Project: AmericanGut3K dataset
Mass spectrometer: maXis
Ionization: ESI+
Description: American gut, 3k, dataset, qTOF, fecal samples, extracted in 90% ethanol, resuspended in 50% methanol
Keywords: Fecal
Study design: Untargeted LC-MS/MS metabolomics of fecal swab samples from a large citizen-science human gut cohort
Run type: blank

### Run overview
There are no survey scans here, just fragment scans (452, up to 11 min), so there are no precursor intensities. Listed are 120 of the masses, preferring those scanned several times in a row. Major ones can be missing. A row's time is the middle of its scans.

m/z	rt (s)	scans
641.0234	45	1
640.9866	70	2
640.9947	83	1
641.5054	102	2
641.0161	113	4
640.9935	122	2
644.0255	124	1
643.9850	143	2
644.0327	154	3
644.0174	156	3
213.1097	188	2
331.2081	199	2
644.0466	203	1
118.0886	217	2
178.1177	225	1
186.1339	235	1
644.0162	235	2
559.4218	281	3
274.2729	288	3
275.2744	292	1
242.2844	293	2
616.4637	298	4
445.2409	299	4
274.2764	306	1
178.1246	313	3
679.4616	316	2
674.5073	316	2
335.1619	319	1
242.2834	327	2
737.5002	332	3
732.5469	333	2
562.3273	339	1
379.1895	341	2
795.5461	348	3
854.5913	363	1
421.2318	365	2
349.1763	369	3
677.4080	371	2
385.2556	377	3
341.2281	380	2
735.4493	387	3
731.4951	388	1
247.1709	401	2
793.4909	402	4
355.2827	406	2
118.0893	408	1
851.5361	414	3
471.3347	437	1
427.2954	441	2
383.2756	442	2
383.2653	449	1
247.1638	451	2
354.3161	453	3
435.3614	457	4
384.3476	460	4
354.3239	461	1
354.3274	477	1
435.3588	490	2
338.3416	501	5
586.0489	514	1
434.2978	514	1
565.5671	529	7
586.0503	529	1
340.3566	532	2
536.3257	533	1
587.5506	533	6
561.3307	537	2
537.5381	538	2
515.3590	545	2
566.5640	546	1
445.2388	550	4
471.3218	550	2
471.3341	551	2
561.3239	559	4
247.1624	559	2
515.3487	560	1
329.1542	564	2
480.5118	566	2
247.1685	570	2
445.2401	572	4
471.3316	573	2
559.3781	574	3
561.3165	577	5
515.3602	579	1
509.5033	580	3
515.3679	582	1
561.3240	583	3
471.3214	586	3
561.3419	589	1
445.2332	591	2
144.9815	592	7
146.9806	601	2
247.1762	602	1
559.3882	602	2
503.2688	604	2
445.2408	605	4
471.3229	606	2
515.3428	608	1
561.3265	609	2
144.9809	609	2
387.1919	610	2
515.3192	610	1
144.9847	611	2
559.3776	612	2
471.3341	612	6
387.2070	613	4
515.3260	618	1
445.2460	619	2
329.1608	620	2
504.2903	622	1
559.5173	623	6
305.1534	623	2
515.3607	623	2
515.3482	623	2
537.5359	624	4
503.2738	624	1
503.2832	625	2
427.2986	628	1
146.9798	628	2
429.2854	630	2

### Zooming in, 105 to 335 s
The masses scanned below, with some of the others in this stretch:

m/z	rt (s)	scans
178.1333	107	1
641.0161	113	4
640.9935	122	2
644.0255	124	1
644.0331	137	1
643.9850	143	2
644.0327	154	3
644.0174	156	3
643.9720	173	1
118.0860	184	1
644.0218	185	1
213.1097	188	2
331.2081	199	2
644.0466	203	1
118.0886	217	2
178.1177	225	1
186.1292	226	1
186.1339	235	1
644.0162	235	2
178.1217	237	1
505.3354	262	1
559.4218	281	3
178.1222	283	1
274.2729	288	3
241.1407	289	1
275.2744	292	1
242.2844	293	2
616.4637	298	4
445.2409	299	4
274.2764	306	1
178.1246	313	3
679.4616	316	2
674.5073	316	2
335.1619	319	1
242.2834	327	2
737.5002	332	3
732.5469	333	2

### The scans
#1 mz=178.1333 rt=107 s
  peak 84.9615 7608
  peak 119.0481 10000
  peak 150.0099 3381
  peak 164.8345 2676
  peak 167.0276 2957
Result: Best ion formula, uncertain: C10H16N3+. This scan alone may not settle the call.

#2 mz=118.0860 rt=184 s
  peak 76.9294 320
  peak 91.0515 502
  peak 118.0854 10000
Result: Best ion formula, uncertain: C5H12NO2+. This scan alone may not settle the call.

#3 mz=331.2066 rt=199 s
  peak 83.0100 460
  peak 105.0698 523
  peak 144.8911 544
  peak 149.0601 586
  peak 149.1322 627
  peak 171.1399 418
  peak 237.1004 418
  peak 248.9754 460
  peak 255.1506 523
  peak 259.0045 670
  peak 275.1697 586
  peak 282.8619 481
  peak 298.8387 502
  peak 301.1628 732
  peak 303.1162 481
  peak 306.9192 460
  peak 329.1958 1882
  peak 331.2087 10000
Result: Fragments with one fitting formula: 149.1322 C11H17+, 105.0698 C8H9+.

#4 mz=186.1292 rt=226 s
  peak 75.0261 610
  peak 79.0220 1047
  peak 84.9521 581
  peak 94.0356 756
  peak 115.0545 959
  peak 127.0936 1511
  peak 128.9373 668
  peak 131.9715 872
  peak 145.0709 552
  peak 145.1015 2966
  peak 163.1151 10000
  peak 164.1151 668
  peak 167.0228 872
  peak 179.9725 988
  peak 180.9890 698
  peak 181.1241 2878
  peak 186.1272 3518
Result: Fragments with one fitting formula: 145.1015 C11H13+, 115.0545 C9H7+.

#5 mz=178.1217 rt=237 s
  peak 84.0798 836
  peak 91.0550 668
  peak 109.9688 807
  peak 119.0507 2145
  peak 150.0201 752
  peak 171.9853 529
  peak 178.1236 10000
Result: The ion is C11H16NO+. This scan alone may not settle the call.

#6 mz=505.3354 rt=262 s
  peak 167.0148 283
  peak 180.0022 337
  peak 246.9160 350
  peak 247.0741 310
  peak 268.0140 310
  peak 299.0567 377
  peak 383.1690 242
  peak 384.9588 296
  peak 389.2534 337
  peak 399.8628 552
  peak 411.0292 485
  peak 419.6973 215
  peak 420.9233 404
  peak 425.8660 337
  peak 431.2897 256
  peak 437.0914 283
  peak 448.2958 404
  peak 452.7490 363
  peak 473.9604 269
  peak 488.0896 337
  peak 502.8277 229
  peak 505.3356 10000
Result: Best ion formula, uncertain: C26H49O9+. This scan alone may not settle the call.

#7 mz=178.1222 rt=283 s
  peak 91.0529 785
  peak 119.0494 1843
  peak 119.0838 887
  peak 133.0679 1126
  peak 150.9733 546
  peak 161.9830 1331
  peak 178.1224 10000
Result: The ion is C11H16NO+. This scan alone may not settle the call.

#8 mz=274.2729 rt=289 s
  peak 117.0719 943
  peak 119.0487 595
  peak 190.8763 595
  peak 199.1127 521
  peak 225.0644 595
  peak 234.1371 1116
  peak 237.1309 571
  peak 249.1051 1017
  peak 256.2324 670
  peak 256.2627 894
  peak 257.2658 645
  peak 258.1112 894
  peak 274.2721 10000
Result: Best ion formula, uncertain: C16H36NO2+. This scan alone may not settle the call.

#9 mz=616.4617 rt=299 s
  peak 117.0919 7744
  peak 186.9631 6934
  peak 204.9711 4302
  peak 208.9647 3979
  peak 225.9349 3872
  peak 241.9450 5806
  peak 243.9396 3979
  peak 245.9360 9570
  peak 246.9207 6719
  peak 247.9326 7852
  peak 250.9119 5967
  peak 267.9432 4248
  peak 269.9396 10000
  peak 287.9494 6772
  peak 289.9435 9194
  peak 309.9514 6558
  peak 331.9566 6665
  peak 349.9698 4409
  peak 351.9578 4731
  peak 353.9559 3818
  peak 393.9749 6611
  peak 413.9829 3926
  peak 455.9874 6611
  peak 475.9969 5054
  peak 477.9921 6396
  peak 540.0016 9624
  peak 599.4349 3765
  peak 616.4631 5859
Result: Best ion formula, uncertain: C30H66NO11+. This scan alone may not settle the call. Some main peaks are unassigned, so the spectrum may be mixed.

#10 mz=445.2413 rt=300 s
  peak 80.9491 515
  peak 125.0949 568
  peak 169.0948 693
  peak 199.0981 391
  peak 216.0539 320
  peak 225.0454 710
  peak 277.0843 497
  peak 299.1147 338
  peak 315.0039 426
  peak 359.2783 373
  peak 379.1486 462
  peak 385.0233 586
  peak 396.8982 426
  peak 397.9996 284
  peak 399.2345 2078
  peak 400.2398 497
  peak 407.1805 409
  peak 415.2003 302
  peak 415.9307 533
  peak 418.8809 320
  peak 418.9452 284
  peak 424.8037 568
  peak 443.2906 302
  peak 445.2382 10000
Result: Best ion formula, uncertain: C20H38NaO9+. This scan alone may not settle the call.

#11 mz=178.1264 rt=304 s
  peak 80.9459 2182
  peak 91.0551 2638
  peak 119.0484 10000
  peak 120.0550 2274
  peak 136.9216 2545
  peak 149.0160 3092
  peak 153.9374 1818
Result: No annotation.

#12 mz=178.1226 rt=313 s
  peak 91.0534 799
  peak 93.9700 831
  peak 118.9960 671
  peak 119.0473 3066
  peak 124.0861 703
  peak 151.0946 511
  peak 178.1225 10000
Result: The ion is C11H16NO+. This scan alone may not settle the call.

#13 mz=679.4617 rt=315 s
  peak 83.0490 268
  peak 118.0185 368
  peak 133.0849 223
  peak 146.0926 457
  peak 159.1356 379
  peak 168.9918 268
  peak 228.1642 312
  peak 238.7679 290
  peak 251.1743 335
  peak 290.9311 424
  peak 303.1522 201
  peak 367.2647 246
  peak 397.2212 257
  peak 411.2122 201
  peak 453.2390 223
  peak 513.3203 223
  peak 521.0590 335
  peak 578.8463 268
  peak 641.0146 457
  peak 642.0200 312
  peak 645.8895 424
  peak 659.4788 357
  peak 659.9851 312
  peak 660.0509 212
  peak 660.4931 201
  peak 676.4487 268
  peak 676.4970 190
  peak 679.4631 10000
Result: Best ion formula, uncertain: C33H68NaO12+. Another ion of the same compound would help confirm this.

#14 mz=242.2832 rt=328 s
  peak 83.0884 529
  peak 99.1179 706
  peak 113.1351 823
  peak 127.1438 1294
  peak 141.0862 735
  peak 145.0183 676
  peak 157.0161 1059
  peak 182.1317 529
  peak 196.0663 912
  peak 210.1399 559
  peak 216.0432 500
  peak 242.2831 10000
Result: Best ion formula, uncertain: C16H36N+.

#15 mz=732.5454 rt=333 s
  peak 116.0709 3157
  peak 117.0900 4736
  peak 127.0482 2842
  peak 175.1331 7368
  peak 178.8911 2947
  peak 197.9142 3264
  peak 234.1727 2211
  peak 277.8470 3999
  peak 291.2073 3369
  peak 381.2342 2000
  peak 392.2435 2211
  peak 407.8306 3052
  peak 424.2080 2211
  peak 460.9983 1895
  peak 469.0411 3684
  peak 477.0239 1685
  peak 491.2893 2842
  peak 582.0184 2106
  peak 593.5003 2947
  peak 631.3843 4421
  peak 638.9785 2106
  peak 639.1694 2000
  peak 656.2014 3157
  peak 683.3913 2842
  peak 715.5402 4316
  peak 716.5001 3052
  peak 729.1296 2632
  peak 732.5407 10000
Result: Best ion formula, uncertain: C36H78NO13+. This scan alone may not settle the call. Some main peaks are unassigned, so the spectrum may be mixed.

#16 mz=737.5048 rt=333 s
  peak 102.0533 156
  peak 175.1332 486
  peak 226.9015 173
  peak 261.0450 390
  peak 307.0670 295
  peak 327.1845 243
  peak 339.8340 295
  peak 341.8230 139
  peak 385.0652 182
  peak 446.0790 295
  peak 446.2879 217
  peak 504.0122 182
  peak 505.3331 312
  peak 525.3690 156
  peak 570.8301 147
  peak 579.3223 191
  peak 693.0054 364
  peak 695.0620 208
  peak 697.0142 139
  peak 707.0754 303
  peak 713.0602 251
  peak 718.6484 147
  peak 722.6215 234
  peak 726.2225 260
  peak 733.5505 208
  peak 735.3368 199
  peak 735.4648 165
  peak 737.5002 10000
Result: Best ion formula, uncertain: C36H74NaO13+. Another ion of the same compound would help confirm this.

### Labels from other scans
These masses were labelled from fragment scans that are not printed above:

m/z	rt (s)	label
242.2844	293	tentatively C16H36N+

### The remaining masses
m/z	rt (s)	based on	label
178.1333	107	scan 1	tentatively C10H16N3+
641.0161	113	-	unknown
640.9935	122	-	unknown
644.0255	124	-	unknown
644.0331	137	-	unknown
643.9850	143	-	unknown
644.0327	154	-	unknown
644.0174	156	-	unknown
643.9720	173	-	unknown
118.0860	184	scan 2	tentatively C5H12NO2+
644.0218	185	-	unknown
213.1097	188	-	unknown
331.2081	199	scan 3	unknown
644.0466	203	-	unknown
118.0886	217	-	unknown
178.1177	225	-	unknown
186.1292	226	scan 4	unknown
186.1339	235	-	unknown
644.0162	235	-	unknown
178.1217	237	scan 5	probably C11H16NO+
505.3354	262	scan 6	tentatively C26H49O9+
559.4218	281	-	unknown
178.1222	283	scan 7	probably C11H16NO+
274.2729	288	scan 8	tentatively C16H36NO2+
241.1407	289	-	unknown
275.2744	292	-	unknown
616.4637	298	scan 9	tentatively C30H66NO11+ (the spectrum may be mixed)
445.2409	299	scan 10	tentatively C20H38NaO9+
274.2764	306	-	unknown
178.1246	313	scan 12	probably C11H16NO+
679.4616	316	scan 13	tentatively C33H68NaO12+
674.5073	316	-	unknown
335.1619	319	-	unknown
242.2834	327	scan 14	tentatively C16H36N+
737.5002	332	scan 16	tentatively C36H74NaO13+
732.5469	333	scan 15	tentatively C36H78NO13+ (the spectrum may be mixed)